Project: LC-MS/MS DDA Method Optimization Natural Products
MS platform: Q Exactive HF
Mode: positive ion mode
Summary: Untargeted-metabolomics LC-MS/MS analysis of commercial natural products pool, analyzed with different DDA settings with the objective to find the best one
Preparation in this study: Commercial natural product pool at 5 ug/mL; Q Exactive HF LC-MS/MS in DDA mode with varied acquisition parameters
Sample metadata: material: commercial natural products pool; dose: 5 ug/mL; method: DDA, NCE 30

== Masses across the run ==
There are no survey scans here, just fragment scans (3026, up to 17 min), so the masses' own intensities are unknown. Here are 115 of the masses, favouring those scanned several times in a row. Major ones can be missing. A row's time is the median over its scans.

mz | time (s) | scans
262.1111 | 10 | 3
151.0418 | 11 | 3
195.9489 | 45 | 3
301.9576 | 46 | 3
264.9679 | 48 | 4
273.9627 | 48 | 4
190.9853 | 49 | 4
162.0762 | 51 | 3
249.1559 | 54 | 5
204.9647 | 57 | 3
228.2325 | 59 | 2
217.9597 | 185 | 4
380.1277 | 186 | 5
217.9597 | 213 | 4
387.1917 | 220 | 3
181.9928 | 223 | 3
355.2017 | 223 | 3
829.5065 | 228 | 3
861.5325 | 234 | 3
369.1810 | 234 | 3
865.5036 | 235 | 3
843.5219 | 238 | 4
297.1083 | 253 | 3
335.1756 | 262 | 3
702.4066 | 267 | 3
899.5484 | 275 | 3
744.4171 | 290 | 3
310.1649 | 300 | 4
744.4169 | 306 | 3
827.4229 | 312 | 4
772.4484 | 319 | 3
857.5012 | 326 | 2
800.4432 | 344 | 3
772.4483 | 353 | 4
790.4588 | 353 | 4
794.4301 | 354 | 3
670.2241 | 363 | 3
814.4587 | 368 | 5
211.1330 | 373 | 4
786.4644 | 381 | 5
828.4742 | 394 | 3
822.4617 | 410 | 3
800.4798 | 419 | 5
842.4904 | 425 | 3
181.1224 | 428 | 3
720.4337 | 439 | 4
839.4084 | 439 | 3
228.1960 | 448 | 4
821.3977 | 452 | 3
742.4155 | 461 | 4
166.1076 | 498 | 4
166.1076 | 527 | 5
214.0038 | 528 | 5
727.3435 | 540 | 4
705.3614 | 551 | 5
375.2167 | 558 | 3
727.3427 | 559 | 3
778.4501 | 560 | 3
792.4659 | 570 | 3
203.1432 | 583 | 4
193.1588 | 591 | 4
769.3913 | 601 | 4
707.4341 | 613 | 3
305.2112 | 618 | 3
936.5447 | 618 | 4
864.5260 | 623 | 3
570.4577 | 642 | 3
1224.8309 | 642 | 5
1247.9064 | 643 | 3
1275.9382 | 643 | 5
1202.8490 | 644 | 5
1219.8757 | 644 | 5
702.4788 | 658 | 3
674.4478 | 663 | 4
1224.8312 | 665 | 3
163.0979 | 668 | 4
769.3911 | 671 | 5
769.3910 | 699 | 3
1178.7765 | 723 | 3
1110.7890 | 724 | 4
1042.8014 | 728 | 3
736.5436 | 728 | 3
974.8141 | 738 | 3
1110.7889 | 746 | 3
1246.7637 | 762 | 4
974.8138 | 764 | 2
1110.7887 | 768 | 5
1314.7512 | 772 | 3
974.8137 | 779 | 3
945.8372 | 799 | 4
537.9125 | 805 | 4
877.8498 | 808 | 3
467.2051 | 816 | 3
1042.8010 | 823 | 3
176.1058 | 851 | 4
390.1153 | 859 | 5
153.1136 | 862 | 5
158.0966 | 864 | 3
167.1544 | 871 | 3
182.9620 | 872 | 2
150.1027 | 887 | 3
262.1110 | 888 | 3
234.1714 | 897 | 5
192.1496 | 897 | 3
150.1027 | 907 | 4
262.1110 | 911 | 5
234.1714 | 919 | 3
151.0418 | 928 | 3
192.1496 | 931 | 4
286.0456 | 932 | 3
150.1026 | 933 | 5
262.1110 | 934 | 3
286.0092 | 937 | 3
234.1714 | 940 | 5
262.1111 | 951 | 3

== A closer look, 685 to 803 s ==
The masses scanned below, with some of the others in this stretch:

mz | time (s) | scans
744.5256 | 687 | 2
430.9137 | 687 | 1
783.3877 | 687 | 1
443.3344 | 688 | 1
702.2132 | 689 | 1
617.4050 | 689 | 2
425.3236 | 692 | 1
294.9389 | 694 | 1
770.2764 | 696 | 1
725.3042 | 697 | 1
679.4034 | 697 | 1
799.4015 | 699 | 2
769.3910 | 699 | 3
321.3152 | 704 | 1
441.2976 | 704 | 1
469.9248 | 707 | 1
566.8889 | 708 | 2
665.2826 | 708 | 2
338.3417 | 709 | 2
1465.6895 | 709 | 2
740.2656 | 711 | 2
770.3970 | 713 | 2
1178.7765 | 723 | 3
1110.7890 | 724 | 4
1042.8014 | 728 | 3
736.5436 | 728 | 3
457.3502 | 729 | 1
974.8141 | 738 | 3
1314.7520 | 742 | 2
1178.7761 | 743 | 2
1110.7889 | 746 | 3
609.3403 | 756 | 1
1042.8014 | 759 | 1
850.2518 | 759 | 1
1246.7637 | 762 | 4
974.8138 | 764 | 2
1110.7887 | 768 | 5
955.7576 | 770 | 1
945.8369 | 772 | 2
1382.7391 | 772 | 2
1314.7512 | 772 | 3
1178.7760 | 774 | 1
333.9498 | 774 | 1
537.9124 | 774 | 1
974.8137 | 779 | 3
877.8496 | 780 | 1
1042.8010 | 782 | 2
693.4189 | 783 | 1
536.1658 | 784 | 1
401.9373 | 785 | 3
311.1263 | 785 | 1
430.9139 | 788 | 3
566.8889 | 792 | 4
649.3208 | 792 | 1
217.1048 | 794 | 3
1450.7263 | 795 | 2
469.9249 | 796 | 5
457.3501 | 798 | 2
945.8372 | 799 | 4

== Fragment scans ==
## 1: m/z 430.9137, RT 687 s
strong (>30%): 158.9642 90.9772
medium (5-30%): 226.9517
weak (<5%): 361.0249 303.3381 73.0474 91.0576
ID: Reads as salt cluster ion. Estimated probability 0.84.

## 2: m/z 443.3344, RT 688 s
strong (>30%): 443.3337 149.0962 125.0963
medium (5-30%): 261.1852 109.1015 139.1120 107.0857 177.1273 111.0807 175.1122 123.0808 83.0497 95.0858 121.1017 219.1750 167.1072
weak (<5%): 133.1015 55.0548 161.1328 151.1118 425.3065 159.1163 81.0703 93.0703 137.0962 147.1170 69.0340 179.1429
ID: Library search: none. Tentative formulas, best first: C29H47OS+ 0.48. Small ions: 167.1072 C10H15O2+, 149.0962 C10H13O+, 139.1120 C9H15O+, 133.1015 C10H13+, 125.0963 C8H13O+, 123.0808 C8H11O+, 121.1017 C9H13+, 111.0807 C7H11O+, 109.1015 C8H13+, 107.0857 C8H11+, 95.0858 C7H11+, 83.0497 C5H7O+.

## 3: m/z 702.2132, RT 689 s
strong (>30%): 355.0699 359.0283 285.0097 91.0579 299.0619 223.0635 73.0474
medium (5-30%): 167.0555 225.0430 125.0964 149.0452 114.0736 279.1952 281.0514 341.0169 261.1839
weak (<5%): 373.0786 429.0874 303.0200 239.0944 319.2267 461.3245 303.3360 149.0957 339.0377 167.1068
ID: Reads as siloxane background ion. Estimated probability 0.95.

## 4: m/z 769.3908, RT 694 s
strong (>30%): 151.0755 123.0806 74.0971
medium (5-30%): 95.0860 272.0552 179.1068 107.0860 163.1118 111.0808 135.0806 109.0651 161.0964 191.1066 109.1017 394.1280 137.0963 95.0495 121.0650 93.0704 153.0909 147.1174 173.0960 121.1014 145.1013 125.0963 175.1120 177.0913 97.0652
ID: Ion C41H57N2O12+, likely [M+H]+ of C41H56N2O12; structure open. Estimated probability 0.86.
Chance of each structure for C41H56N2O12 [M+H]+: CCN(CC)C(=O)COc1cc2c(O)c3c(O)c(C)c4c(c13)C(=O)C(C)(OC=CC(OC)C(C)C(O)C(C)C(O)C(C)C(O)C(C)C=CC=C(C)C(=O)N2)O4: 0.29 | CCCNCc1c2c(O)c3c(O)c(C)c4c(c3c1O)C(=O)C(C)(OC=CC(OC)C(C)C(OC(C)=O)C(C)C(O)C(C)C(O)C(C)C=CC=C(C)C(=O)N2)O4: 0.07 | something else: 0.64
Fragment ions: 74.0971: C4H12N+ | 93.0704: C7H9+ | 95.0495: C6H7O+ | 95.0860: C7H11+ | 97.0652: C6H9O+ | 107.0860: C8H11+ | 109.0651: C7H9O+ | 109.1017: C8H13+ | 111.0808: C7H11O+ | 121.0650: C8H9O+ | 121.1014: C9H13+ | 123.0806: C8H11O+ | 125.0963: C8H13O+ | 135.0806: C9H11O+ | 137.0963: C9H13O+ | 145.1013: C11H13+ | 147.1174: C11H15+ | 151.0755: C9H11O2+ | 153.0909: C9H13O2+ | 161.0964: C11H13O+ | 163.1118: C11H15O+ | 173.0960: C12H13O+ | 175.1120: C12H15O+ | 177.0913: C11H13O2+ | 179.1068: C11H15O2+ | 191.1066: C12H15O2+ | 272.0552: C14H10NO5+ | 394.1280: C22H20NO6+

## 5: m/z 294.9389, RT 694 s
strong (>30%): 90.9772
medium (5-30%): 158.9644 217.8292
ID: Reads as salt cluster ion. Estimated probability 0.65.

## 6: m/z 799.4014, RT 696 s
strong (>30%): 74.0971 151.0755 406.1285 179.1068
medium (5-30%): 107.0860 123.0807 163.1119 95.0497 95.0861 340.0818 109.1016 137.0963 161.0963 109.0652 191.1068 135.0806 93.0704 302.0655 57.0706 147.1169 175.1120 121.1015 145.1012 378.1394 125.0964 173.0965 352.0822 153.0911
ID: Ion formula probably C42H59N2O13+. Estimated probability 0.61.
Fragment ions: 57.0706: C4H9+ | 74.0971: C4H12N+ | 93.0704: C7H9+ | 95.0497: C6H7O+ | 95.0861: C7H11+ | 107.0860: C8H11+ | 109.0652: C7H9O+ | 109.1016: C8H13+ | 121.1015: C9H13+ | 123.0807: C8H11O+ | 125.0964: C8H13O+ | 135.0806: C9H11O+ | 137.0963: C9H13O+ | 145.1012: C11H13+ | 147.1169: C11H15+ | 151.0755: C9H11O2+ | 153.0911: C9H13O2+ | 161.0963: C11H13O+ | 163.1119: C11H15O+ | 173.0965: C12H13O+ | 175.1120: C12H15O+ | 179.1068: C11H15O2+ | 191.1068: C12H15O2+ | 302.0655: C15H12NO6+ | 340.0818: C18H14NO6+ | 352.0822: C19H14NO6+ | 378.1394: C15H24NO10+ | 406.1285: C23H20NO6+

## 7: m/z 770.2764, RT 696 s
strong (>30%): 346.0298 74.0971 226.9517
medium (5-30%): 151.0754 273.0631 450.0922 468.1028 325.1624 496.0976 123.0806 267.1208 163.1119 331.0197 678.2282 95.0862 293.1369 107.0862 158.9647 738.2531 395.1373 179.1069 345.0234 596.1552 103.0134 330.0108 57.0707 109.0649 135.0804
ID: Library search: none. No formula scored well. Small ions: 163.1119 C11H15O+, 151.0754 C9H11O2+, 135.0804 C9H11O+, 123.0806 C8H11O+, 109.0649 C7H9O+.

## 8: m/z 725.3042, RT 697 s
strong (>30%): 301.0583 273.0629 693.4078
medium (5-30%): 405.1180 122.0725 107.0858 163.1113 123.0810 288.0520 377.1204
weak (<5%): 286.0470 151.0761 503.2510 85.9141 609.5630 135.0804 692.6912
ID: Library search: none. No formula scored well. Small ions: 123.0810 C8H11O+, 107.0858 C8H11+.

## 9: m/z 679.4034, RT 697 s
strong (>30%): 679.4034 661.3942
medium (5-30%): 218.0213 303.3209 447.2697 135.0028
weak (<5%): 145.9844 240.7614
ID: Tentatively Monensin B, COC(C(C)C(=O)O)C(C)C1OC2(CCC(C)(C3CCC(C)(C4OC(C5OC(O)(CO)C(C)CC5C)CC4C)O3)O2)CC(O)C1C or a related isomer (C35H60O11, [M+Na]+). Estimated probability 0.51. Class: Fatty Acyls.
Chance of each structure for C35H60O11 [M+Na]+: Monensin B, COC(C(C)C(=O)O)C(C)C1OC2(CCC(C)(C3CCC(C)(C4OC(C5OC(O)(CO)C(C)CC5C)CC4C)O3)O2)CC(O)C1C: 0.21 | CCC1(C2OC(C3OC(O)(CO)C(C)CC3C)CC2C)CCC(C2(C)CCC3(CC(O)C(C)C(C(C)C(O)C(C)C(=O)O)O3)O2)O1: 0.04 | something else: 0.75
Fragment ions: 218.0213: C11H6O5+• | 661.3942: C35H58NaO10+ loss of H2O | 679.4034: C35H60NaO11+ precursor

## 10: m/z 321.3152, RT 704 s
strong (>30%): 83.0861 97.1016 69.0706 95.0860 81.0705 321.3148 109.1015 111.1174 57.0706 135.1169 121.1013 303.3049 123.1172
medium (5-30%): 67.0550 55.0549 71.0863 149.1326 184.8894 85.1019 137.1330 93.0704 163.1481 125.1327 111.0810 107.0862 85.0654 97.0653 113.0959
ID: Ion C22H41O+, likely [M+H-H2O]+ of C22H42O2; structure open. Estimated probability 0.85. Class: Fatty Acyls.
Fragment ions: 55.0549: C4H7+ | 57.0706: C4H9+ | 67.0550: C5H7+ | 69.0706: C5H9+ | 71.0863: C5H11+ | 81.0705: C6H9+ | 83.0861: C6H11+ | 85.0654: C5H9O+ | 85.1019: C6H13+ | 93.0704: C7H9+ | 95.0860: C7H11+ | 97.0653: C6H9O+ | 97.1016: C7H13+ | 107.0862: C8H11+ | 109.1015: C8H13+ | 111.0810: C7H11O+ | 111.1174: C8H15+ | 113.0959: C7H13O+ | 121.1013: C9H13+ | 123.1172: C9H15+ | 125.1327: C9H17+ | 135.1169: C10H15+ | 137.1330: C10H17+ | 149.1326: C11H17+ | 163.1481: C12H19+ | 303.3049: C22H39+ loss of H2O | 321.3148: C22H41O+ precursor

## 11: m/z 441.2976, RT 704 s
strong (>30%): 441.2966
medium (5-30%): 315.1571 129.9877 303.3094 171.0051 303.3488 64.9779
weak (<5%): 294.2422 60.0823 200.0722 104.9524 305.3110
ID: Ion formula probably C26H42NaO4+. This scan alone may not settle the call.

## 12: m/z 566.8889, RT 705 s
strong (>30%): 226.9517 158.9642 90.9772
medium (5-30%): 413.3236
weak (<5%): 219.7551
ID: Reads as salt cluster ion. Estimated probability 0.80.

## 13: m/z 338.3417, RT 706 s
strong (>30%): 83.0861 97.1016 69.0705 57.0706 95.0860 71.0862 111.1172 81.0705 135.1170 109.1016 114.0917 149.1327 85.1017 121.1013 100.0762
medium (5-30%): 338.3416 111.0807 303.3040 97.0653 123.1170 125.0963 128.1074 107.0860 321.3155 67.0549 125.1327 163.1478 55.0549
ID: Ion C22H44NO+, likely [M+H]+ of C22H43NO; structure open. Estimated probability 0.95. Class: Fatty Acyls.
Fragment ions: 55.0549: C4H7+ | 57.0706: C4H9+ | 67.0549: C5H7+ | 69.0705: C5H9+ | 71.0862: C5H11+ | 81.0705: C6H9+ | 83.0861: C6H11+ | 85.1017: C6H13+ | 95.0860: C7H11+ | 97.0653: C6H9O+ | 97.1016: C7H13+ | 100.0762: C5H10NO+ | 107.0860: C8H11+ | 109.1016: C8H13+ | 111.0807: C7H11O+ | 111.1172: C8H15+ | 114.0917: C6H12NO+ | 121.1013: C9H13+ | 123.1170: C9H15+ | 125.0963: C8H13O+ | 125.1327: C9H17+ | 128.1074: C7H14NO+ | 135.1170: C10H15+ | 149.1327: C11H17+ | 163.1478: C12H19+ | 303.3040: C22H39+ loss of H2O + NH3 | 321.3155: C22H41O+ loss of NH3 | 338.3416: C22H44NO+ precursor

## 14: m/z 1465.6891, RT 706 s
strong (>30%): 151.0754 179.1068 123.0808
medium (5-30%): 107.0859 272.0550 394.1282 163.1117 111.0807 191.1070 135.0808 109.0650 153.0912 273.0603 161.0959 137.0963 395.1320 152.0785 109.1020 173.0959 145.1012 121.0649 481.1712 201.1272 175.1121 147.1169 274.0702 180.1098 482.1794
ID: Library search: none. No formula scored well. Small ions: 173.0959 C12H13O+, 163.1117 C11H15O+, 161.0959 C11H13O+, 153.0912 C9H13O2+, 151.0754 C9H11O2+, 147.1169 C11H15+, 145.1012 C11H13+, 137.0963 C9H13O+, 135.0808 C9H11O+, 123.0808 C8H11O+, 121.0649 C8H9O+, 111.0807 C7H11O+, 109.0650 C7H9O+, 107.0859 C8H11+.

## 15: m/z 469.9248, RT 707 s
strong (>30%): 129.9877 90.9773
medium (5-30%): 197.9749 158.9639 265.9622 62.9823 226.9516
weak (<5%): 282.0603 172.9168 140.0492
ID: Reads as inorganic or metal-containing ion. Estimated probability 0.80.

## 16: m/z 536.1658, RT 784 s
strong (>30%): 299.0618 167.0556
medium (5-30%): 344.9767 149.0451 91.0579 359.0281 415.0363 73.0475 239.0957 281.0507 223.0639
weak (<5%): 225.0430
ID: Reads as siloxane background ion. Estimated probability 0.95.

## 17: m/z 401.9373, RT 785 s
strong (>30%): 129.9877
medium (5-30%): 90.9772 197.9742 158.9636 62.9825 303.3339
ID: Reads as inorganic or metal-containing ion. Estimated probability 0.80.

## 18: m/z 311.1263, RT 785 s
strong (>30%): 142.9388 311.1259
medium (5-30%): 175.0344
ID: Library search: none. Tentative formulas, best first: C13H28O2PS2+ 0.13.

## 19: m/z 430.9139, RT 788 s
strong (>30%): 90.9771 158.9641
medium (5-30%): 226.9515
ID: Reads as salt cluster ion. Estimated probability 0.84.

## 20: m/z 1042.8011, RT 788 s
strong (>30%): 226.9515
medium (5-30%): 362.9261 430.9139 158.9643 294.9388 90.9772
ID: Reads as salt cluster ion. Estimated probability 0.90.

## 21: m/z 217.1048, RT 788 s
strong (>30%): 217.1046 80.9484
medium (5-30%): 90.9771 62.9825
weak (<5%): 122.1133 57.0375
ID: Reads as inorganic or metal-containing ion. This scan alone may not settle the call. Estimated probability 0.78.

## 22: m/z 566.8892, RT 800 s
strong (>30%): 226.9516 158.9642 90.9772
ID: Reads as salt cluster ion. Estimated probability 0.80.

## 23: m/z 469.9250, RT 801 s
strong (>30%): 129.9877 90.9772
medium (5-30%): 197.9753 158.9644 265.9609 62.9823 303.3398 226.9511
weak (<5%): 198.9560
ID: Reads as inorganic or metal-containing ion. Estimated probability 0.80.

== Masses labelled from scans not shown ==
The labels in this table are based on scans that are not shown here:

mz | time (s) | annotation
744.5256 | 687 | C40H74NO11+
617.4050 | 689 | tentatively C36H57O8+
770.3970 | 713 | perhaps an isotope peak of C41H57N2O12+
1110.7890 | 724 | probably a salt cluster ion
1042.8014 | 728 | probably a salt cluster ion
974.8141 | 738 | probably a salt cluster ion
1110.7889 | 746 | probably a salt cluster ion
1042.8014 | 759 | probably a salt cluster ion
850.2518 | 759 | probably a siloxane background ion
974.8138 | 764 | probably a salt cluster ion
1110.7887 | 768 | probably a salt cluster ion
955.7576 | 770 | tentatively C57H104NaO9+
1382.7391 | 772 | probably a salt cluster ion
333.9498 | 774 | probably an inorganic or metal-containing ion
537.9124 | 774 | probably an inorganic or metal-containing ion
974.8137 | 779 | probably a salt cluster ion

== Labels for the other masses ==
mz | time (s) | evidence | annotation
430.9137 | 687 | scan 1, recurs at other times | probably a salt cluster ion (perhaps background, or a peak's tail)
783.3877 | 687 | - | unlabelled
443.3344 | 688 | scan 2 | unlabelled
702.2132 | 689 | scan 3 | probably a siloxane background ion
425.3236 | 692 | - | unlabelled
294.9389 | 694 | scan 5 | probably a salt cluster ion
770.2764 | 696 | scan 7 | unlabelled
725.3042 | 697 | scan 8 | unlabelled
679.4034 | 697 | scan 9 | tentatively Monensin B or an isomer, C35H60O11 [M+Na]+
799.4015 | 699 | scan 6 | tentatively C42H59N2O13+
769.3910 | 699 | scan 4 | probably C41H56N2O12 [M+H]+
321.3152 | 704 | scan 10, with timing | probably [M+H-NH3]+ of the molecule that gives 338.3417 (C22H43NO)
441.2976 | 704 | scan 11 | tentatively C26H42NaO4+
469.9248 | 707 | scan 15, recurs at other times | probably an inorganic or metal-containing ion (perhaps background, or a peak's tail)
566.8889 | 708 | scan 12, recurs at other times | probably a salt cluster ion (perhaps background, or a peak's tail)
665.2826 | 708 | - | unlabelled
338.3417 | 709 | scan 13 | probably C22H43NO [M+H]+
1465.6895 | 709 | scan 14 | unlabelled
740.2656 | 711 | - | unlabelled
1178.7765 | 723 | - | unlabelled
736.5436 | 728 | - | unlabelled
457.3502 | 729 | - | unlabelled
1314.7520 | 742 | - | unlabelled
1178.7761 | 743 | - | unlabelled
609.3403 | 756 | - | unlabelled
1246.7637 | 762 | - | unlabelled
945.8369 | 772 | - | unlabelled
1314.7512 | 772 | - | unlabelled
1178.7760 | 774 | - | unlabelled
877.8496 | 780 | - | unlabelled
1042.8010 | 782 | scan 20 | probably a salt cluster ion
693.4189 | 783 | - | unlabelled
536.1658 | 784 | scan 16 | probably a siloxane background ion
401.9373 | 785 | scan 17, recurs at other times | probably an inorganic or metal-containing ion (perhaps background, or a peak's tail)
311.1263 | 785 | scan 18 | unlabelled
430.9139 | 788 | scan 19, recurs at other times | probably a salt cluster ion (perhaps background, or a peak's tail)
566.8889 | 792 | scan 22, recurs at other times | probably a salt cluster ion (perhaps background, or a peak's tail)
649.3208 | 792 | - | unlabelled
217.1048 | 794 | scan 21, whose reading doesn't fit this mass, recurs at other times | unlabelled (perhaps background, or a peak's tail)
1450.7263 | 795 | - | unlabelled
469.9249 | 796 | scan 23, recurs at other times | probably an inorganic or metal-containing ion (perhaps background, or a peak's tail)
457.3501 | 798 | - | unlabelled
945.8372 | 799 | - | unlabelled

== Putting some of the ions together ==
- At 709 s, 2 masses probably come from one molecule, C22H43NO: 338.3417 [M+H]+ and 321.3152 [M+H-NH3]+.